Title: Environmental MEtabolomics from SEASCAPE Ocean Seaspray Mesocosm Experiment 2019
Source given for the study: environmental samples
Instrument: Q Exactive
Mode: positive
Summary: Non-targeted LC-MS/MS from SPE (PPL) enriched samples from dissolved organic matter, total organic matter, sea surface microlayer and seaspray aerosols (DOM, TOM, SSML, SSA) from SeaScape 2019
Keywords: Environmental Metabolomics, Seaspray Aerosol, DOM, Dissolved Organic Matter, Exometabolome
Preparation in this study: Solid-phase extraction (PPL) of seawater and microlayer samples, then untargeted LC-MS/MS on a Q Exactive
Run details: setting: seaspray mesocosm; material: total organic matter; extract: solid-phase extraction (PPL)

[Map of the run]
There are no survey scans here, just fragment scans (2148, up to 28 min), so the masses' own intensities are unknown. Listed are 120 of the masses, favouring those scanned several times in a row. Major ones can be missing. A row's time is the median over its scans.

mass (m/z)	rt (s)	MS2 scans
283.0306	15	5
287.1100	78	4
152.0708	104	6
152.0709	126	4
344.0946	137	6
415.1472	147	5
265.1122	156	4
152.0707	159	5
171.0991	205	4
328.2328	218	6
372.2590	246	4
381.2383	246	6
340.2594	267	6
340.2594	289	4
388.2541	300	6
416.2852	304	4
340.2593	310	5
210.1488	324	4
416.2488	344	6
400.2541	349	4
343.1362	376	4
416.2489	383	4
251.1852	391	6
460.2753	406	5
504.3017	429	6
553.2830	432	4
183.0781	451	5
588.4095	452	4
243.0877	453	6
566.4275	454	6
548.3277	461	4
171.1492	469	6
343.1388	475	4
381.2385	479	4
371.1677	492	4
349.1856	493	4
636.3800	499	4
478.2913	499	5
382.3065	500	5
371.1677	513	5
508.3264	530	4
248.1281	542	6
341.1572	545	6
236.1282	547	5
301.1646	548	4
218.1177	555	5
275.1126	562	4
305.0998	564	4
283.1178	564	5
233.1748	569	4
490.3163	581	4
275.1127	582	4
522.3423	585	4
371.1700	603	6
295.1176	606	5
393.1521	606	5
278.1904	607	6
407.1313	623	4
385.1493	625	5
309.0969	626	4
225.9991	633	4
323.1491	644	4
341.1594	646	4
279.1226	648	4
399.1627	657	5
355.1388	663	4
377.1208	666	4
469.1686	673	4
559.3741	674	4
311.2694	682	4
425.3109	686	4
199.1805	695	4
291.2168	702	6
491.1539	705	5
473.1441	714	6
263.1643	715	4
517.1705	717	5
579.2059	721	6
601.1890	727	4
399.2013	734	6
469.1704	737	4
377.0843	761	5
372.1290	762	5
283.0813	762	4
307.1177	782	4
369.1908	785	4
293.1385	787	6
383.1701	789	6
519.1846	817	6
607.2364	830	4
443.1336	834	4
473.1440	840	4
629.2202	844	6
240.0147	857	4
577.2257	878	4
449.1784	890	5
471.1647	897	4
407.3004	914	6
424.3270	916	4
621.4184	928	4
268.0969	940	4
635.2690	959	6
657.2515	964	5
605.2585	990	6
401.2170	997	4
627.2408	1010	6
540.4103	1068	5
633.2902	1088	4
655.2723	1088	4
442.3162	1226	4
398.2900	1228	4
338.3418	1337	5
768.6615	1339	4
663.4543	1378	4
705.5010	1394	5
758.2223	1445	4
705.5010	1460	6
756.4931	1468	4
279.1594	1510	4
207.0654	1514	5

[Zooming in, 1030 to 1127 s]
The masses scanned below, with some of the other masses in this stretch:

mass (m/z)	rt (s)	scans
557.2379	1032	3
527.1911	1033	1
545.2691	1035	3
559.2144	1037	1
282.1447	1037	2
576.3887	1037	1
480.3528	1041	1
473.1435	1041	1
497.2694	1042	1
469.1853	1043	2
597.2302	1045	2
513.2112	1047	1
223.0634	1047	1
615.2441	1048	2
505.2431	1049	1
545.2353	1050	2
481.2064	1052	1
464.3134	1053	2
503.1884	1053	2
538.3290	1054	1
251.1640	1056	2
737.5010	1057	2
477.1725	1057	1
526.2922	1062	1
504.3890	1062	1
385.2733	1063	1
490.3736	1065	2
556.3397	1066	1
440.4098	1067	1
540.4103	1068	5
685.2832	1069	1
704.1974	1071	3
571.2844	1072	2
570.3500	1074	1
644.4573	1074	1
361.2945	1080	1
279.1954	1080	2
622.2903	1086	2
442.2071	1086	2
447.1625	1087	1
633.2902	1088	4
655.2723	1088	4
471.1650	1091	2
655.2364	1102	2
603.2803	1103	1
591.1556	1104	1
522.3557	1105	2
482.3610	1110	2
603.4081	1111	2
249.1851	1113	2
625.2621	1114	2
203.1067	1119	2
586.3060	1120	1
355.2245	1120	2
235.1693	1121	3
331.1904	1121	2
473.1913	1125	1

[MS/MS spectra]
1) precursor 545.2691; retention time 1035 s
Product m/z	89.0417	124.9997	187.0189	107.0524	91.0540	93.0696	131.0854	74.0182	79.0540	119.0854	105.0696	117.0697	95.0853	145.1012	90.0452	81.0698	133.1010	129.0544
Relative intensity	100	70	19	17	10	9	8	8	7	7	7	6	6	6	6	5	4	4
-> Fragments with one fitting formula: 145.1012 C11H13+, 131.0854 C10H11+, 119.0854 C9H11+, 117.0697 C9H9+, 105.0696 C8H9+, 95.0853 C7H11+, 93.0696 C7H9+, 91.0540 C7H7+, 81.0698 C6H9+, 79.0540 C6H7+.

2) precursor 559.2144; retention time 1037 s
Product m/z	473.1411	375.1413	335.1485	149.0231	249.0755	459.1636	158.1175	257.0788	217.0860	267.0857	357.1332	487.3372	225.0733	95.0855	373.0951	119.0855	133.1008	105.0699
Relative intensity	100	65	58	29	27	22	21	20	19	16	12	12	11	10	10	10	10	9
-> Likely formula C27H36O11 ([M+Na]+, ion C27H36NaO11+). Estimated probability 0.85.
Assigned peaks: 473.1411 = C22H26NaO10+ loss of C5H10O; 375.1413 = C18H24NaO7+ loss of C9H12O4; 357.1332 = C20H21O6+; 335.1485 = C18H23O6+; 267.0857 = C13H15O6+; 257.0788 = C13H14NaO4+; 249.0755 = C13H13O5+; 225.0733 = C9H14NaO5+; 217.0860 = C13H13O3+; 149.0231 = C8H5O3+; 133.1008 = C10H13+; 119.0855 = C9H11+; 105.0699 = C8H9+; 95.0855 = C7H11+

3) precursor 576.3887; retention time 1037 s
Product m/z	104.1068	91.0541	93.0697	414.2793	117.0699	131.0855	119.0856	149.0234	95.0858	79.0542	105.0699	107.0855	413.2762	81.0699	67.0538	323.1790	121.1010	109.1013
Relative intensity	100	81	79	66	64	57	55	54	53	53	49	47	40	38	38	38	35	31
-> Tentative composition C33H54NO7+. Estimated probability 0.70.
Assigned peaks: 413.2762 = C22H39NO6+•; 149.0234 = C8H5O3+; 131.0855 = C10H11+; 121.1010 = C9H13+; 119.0856 = C9H11+; 117.0699 = C9H9+; 109.1013 = C8H13+; 107.0855 = C8H11+; 105.0699 = C8H9+; 104.1068 = C5H14NO+; 95.0858 = C7H11+; 93.0697 = C7H9+; 91.0541 = C7H7+; 81.0699 = C6H9+; 79.0542 = C6H7+; 67.0538 = C5H7+

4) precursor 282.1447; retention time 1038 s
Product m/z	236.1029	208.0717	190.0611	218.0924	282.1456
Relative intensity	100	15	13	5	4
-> Tentatively CCOC(=O)C(=CNc1cc(C)nn1C)C(=O)OCC (C13H19N3O4, [M+H]+). Estimated probability 0.52.
Possible structures for C13H19N3O4 [M+H]+ (probability): CCOC(=O)C(=CNc1cc(C)nn1C)C(=O)OCC, p=0.52; CCOC(=O)C(=CNc1ccnn1CC)C(=O)OCC, p=0.06; CCOC(=O)Nc1cc(NC(=O)OCC)c(C)nc1C, p=0.05; other, p=0.37
Assigned peaks: 282.1456 = C13H20N3O4+ precursor; 236.1029 = C11H14N3O3+ loss of C2H6O; 218.0924 = C11H12N3O2+; 208.0717 = C9H10N3O3+ loss of C4H10O

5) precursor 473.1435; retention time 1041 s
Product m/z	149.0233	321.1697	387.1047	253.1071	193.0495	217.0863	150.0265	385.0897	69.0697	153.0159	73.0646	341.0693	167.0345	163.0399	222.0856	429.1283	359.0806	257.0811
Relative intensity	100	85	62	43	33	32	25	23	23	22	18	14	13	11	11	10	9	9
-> Tentative composition C24H25O10+. This scan alone may not settle the call. Estimated probability 0.71.
Possible structures for C24H24O10 [M+H]+ (probability): O=C1OCCOCCOC(=O)c2ccc(cc2)C(=O)OCCOCCOC(=O)c2ccc1cc2, p=0.26; O=C1OCCOCCOC(=O)c2ccccc2C(=O)OCCOCCOC(=O)c2ccccc21, p=0.06; other, p=0.68
Assigned peaks: 257.0811 = C15H13O4+; 253.1071 = C13H17O5+; 217.0863 = C13H13O3+; 193.0495 = C10H9O4+; 167.0345 = C8H7O4+; 149.0233 = C8H5O3+; 73.0646 = C4H9O+; 69.0697 = C5H9+

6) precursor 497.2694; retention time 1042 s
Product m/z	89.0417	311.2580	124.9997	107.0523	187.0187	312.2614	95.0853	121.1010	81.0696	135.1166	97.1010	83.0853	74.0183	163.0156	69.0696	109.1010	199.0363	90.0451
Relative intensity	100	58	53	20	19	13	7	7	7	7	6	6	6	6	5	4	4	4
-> Fragments with one fitting formula: 135.1166 C10H15+, 121.1010 C9H13+, 97.1010 C7H13+, 95.0853 C7H11+, 83.0853 C6H11+, 81.0696 C6H9+, 69.0696 C5H9+. Ranked ion formulas (unconfirmed): C28H42NaO4S+, score 0.10.

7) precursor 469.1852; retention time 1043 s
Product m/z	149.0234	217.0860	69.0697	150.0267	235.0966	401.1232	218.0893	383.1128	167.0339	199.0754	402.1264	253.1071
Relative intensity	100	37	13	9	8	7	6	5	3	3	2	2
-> Tentative composition C26H29O8+. Estimated probability 0.58.
Assigned peaks: 401.1232 = C21H21O8+ loss of C5H8; 383.1128 = C21H19O7+ loss of C5H10O; 235.0966 = C13H15O4+; 217.0860 = C13H13O3+; 149.0234 = C8H5O3+; 69.0697 = C5H9+

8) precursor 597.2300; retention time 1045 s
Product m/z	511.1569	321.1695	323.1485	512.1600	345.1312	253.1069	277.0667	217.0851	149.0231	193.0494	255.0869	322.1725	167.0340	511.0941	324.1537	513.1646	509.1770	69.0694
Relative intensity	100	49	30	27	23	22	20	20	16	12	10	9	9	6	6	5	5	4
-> Likely formula C30H38O11 ([M+Na]+, ion C30H38NaO11+). This ion alone may not settle the call. Estimated probability 0.88.
Assigned peaks: 511.1569 = C25H28NaO10+ loss of C5H10O; 509.1770 = C26H30NaO9+ loss of C4H8O2; 345.1312 = C17H22NaO6+; 323.1485 = C17H23O6+; 321.1695 = C18H25O5+; 255.0869 = C12H15O6+; 253.1069 = C13H17O5+; 217.0851 = C13H13O3+; 193.0494 = C10H9O4+; 167.0340 = C8H7O4+; 149.0231 = C8H5O3+; 69.0694 = C5H9+

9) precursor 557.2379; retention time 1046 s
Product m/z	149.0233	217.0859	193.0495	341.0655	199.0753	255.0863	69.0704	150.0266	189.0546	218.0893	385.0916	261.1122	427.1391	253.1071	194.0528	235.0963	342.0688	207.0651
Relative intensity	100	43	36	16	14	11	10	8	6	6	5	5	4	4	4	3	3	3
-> Tentative composition C30H37O10+. Estimated probability 0.57.
Assigned peaks: 427.1391 = C23H23O8+ loss of C7H14O2; 385.0916 = C20H17O8+ loss of C10H20O2; 341.0655 = C18H13O7+; 261.1122 = C15H17O4+; 255.0863 = C12H15O6+; 253.1071 = C13H17O5+; 217.0859 = C13H13O3+; 199.0753 = C13H11O2+; 193.0495 = C10H9O4+; 189.0546 = C11H9O3+; 149.0233 = C8H5O3+; 69.0704 = C5H9+

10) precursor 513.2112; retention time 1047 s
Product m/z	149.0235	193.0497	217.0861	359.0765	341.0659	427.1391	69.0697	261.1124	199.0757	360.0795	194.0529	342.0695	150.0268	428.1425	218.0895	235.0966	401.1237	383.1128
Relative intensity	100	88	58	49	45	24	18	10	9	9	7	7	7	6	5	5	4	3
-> Tentative composition C28H33O9+. Estimated probability 0.56.
Assigned peaks: 427.1391 = C23H23O8+ loss of C5H10O; 401.1237 = C21H21O8+ loss of C7H12O; 359.0765 = C18H15O8+ loss of C10H18O; 341.0659 = C18H13O7+ loss of C10H20O2; 261.1124 = C15H17O4+; 235.0966 = C13H15O4+; 217.0861 = C13H13O3+; 199.0757 = C13H11O2+; 193.0497 = C10H9O4+; 149.0235 = C8H5O3+; 69.0697 = C5H9+

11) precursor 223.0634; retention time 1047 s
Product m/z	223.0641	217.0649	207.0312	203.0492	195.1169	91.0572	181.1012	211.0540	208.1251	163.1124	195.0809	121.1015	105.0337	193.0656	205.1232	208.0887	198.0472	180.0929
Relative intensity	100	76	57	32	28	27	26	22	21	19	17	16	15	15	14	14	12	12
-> Not annotated.

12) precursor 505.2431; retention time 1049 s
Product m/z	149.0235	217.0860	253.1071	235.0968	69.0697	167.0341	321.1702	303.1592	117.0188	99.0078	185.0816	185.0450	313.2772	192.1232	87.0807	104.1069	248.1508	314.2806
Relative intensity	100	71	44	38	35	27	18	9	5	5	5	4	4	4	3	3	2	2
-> Tentative composition C27H37O9+. Estimated probability 0.64.
Assigned peaks: 321.1702 = C18H25O5+ loss of C9H12O4; 303.1592 = C18H23O4+; 253.1071 = C13H17O5+; 235.0968 = C13H15O4+; 217.0860 = C13H13O3+; 185.0816 = C9H13O4+; 185.0450 = C8H9O5+; 167.0341 = C8H7O4+; 149.0235 = C8H5O3+; 117.0188 = C4H5O4+; 99.0078 = C4H3O3+; 69.0697 = C5H9+

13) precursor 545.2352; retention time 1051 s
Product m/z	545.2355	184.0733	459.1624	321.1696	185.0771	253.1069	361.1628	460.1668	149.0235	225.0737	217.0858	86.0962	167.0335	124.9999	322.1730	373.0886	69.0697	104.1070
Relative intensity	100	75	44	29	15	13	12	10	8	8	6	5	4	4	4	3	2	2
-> Fragments with one fitting formula: 86.0962 C5H12N+.

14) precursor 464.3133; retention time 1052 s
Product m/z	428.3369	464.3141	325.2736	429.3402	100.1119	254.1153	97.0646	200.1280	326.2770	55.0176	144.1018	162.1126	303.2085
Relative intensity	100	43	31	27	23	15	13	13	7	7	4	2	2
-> Losses from the precursor: HCl to 428.3369. Fragments with one fitting formula: 100.1119 C6H14N+, 97.0646 C6H9O+, 55.0176 C3H3O+.

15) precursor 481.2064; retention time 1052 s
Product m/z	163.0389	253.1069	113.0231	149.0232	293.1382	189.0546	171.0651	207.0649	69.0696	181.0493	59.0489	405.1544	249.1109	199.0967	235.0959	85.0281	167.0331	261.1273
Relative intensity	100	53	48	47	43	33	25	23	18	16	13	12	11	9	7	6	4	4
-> Likely formula C24H32O10 ([M+H]+, ion C24H33O10+). Estimated probability 0.73.
Assigned peaks: 405.1544 = C21H25O8+ loss of C3H8O2; 293.1382 = C16H21O5+ loss of C8H12O5; 261.1273 = C19H17O+; 253.1069 = C13H17O5+; 235.0959 = C13H15O4+; 207.0649 = C11H11O4+; 199.0967 = C10H15O4+; 189.0546 = C11H9O3+; 181.0493 = C9H9O4+; 171.0651 = C8H11O4+; 167.0331 = C8H7O4+; 163.0389 = C9H7O3+; 149.0232 = C8H5O3+; 113.0231 = C5H5O3+; 85.0281 = C4H5O2+; 69.0696 = C5H9+; 59.0489 = C3H7O+

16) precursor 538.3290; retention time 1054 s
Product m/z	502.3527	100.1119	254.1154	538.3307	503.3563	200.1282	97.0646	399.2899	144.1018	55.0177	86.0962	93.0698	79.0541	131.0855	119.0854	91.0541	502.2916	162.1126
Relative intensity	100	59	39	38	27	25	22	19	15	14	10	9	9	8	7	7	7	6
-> Tentative composition C29H49NO6P+. This ion alone may not settle the call. Estimated probability 0.81.
Assigned peaks: 538.3307 = C29H49NO6P+ precursor; 399.2899 = C26H39O3+ loss of C3H10NO3P; 254.1154 = C9H21NO5P+; 200.1282 = C10H18NO3+; 162.1126 = C7H16NO3+; 144.1018 = C7H14NO2+; 131.0855 = C10H11+; 119.0854 = C9H11+; 100.1119 = C6H14N+; 97.0646 = C6H9O+; 93.0698 = C7H9+; 91.0541 = C7H7+; 86.0962 = C5H12N+; 79.0541 = C6H7+; 55.0177 = C3H3O+

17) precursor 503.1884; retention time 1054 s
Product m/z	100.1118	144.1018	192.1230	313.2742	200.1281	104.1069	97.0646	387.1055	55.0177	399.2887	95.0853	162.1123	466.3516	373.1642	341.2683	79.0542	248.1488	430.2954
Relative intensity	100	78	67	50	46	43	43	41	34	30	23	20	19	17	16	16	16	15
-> Comes out with scan 15, and the two masses fit one molecule, C24H32O10, as [M+H]+ there and [M+Na]+ here. So this ion is probably C24H32NaO10+.

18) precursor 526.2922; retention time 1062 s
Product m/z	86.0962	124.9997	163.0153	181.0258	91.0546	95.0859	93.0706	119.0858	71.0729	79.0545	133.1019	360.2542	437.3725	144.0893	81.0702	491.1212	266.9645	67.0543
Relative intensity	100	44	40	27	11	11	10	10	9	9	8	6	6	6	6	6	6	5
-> Tentative composition C27H45NO7P+. Estimated probability 0.78. Likely class: Glycerophospholipids.
Assigned peaks: 360.2542 = C22H34NO3+ loss of C5H11O4P; 181.0258 = C5H10O5P+; 163.0153 = C5H8O4P+; 133.1019 = C10H13+; 124.9997 = C2H6O4P+; 119.0858 = C9H11+; 95.0859 = C7H11+; 93.0706 = C7H9+; 91.0546 = C7H7+; 86.0962 = C5H12N+; 81.0702 = C6H9+; 79.0545 = C6H7+; 67.0543 = C5H7+

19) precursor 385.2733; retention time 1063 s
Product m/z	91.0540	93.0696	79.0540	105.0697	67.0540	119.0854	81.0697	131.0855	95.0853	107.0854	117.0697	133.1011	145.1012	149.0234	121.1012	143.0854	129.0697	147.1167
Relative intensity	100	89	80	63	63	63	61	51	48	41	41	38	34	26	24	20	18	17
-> Composition C25H37O3+; not identified further. Possibly formed in the source. Estimated probability 0.99.
Assigned peaks: 149.0234 = C8H5O3+; 147.1167 = C11H15+; 145.1012 = C11H13+; 143.0854 = C11H11+; 133.1011 = C10H13+; 131.0855 = C10H11+; 129.0697 = C10H9+; 121.1012 = C9H13+; 119.0854 = C9H11+; 117.0697 = C9H9+; 107.0854 = C8H11+; 105.0697 = C8H9+; 95.0853 = C7H11+; 93.0696 = C7H9+; 91.0540 = C7H7+; 81.0697 = C6H9+; 79.0540 = C6H7+; 67.0540 = C5H7+

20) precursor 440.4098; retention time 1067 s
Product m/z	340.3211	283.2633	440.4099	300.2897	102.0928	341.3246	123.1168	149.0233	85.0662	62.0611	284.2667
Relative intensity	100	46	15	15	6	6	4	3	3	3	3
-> Likely formula C27H53NO3 ([M+H]+, ion C27H54NO3+). Estimated probability 0.96. Likely class: Fatty Acyls.
Possible structures for C27H53NO3 [M+H]+ (probability): CCCCCCCCCCCCCCCC(=O)OCCN1C(C)(C)CC(O)CC1(C)C (in silico), p=0.20; other, p=0.80
Assigned peaks: 440.4099 = C27H54NO3+ precursor; 340.3211 = C21H42NO2+ loss of C6H12O; 300.2897 = C18H38NO2+ loss of C9H16O; 283.2633 = C18H35O2+ loss of C9H19NO; 123.1168 = C9H15+

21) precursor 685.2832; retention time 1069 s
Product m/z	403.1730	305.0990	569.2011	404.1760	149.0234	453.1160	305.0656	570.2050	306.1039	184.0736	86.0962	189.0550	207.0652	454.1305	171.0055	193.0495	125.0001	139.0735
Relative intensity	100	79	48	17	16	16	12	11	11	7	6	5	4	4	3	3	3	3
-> Likely formula C34H46O13 ([M+Na]+, ion C34H46NaO13+). Estimated probability 0.94.
Assigned peaks: 453.1160 = C22H22NaO9+; 403.1730 = C20H28NaO7+; 305.0990 = C14H18NaO6+; 305.0656 = C15H13O7+; 207.0652 = C11H11O4+; 189.0550 = C11H9O3+; 149.0234 = C8H5O3+

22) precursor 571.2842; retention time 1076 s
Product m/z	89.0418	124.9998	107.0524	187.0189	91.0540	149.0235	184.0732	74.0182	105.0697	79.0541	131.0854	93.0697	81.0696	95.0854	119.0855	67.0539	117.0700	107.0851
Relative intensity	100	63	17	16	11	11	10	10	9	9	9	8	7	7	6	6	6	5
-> Fragments with one fitting formula: 131.0854 C10H11+, 119.0855 C9H11+, 117.0700 C9H9+, 107.0851 C8H11+, 105.0697 C8H9+, 95.0854 C7H11+, 93.0697 C7H9+, 91.0540 C7H7+, 81.0696 C6H9+, 79.0541 C6H7+, 67.0539 C5H7+.

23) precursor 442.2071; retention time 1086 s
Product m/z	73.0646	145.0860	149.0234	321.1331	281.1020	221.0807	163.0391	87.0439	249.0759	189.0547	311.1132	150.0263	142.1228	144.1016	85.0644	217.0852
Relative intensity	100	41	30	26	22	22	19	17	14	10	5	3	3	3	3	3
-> Likely formula C21H28O9 ([M+NH4]+, ion C21H32NO9+). Estimated probability 0.91.
Assigned peaks: 321.1331 = C17H21O6+ loss of C4H11NO3; 311.1132 = C15H19O7+ loss of C6H13NO2; 281.1020 = C14H17O6+ loss of C7H15NO3; 249.0759 = C13H13O5+ loss of C8H19NO4; 221.0807 = C12H13O4+; 189.0547 = C11H9O3+; 163.0391 = C9H7O3+; 149.0234 = C8H5O3+; 145.0860 = C7H13O3+; 87.0439 = C4H7O2+; 73.0646 = C4H9O+

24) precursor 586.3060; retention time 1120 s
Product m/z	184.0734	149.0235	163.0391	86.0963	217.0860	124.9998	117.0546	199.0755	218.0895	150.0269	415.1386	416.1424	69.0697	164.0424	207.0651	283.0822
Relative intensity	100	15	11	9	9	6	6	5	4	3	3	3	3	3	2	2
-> Fragments with one fitting formula: 117.0546 C5H9O3+, 86.0963 C5H12N+.

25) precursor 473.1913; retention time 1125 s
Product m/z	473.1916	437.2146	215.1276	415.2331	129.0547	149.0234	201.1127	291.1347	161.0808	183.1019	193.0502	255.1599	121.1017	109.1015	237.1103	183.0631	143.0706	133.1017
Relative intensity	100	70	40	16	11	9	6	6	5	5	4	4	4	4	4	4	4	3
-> Losses from the precursor: HCl to 437.2146. Fragments with one fitting formula: 161.0808 C7H13O4+, 143.0706 C7H11O3+, 129.0547 C6H9O3+, 109.1015 C8H13+.

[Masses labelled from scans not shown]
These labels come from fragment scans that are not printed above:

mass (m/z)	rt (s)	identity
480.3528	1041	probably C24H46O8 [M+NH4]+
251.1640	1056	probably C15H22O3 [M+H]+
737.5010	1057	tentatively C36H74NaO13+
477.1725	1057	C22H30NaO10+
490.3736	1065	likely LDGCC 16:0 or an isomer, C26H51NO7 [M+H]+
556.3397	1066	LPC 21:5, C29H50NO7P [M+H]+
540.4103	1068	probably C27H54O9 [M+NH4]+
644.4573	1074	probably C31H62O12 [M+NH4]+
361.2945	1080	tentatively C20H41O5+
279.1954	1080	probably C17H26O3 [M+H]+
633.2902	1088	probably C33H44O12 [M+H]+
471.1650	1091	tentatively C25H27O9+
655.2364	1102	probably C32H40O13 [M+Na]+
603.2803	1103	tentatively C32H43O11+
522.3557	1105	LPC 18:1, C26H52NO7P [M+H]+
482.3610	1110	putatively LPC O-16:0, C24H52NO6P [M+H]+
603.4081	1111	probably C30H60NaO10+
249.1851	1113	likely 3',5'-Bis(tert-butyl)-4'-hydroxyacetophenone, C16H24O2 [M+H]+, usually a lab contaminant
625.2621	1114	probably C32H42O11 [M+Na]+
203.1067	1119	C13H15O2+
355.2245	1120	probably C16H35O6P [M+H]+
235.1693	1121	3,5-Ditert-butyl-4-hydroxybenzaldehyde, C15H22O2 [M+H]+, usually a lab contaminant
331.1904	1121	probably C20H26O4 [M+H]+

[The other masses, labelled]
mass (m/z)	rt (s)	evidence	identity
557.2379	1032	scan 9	tentatively C30H37O10+
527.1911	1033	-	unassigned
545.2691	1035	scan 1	unassigned
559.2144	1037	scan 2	probably C27H36O11 [M+Na]+
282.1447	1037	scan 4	tentatively CCOC(=O)C(=CNc1cc(C)nn1C)C(=O)OCC, C13H19N3O4 [M+H]+
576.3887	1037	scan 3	tentatively C33H54NO7+
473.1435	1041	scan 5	tentatively C24H25O10+
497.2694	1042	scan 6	unassigned
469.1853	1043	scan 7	tentatively C26H29O8+
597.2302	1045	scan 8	probably C30H38O11 [M+Na]+
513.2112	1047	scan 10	tentatively C28H33O9+
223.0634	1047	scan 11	unassigned
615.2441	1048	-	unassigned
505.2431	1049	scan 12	tentatively C27H37O9+
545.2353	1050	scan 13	unassigned
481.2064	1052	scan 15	probably C24H32O10 [M+H]+
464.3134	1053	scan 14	unassigned
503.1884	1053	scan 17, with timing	probably [M+Na]+ of the molecule that gives 481.2064 (C24H32O10)
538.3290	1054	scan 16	tentatively C29H49NO6P+
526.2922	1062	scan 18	tentatively C27H45NO7P+
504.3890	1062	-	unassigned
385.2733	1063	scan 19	C25H37O3+
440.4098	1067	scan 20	probably C27H53NO3 [M+H]+
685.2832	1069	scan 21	probably C34H46O13 [M+Na]+
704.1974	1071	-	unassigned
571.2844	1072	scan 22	unassigned
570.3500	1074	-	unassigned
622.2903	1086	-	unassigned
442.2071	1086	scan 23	probably C21H28O9 [M+NH4]+
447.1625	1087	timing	probably [M+Na]+ of the molecule that gives 442.2071 (C21H28O9)
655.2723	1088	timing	probably [M+Na]+ of the molecule that gives 633.2902 (C33H44O12)
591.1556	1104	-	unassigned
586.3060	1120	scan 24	unassigned
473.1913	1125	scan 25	unassigned

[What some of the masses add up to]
- At 1052 s, 2 masses probably come from one molecule, C24H32O10: 481.2064 [M+H]+ and 503.1884 [M+Na]+.
- At 1086 s, 2 masses probably come from one molecule, C21H28O9: 442.2071 [M+NH4]+ and 447.1625 [M+Na]+.
- At 1088 s, 2 masses probably come from one molecule, C33H44O12: 633.2902 [M+H]+ and 655.2723 [M+Na]+.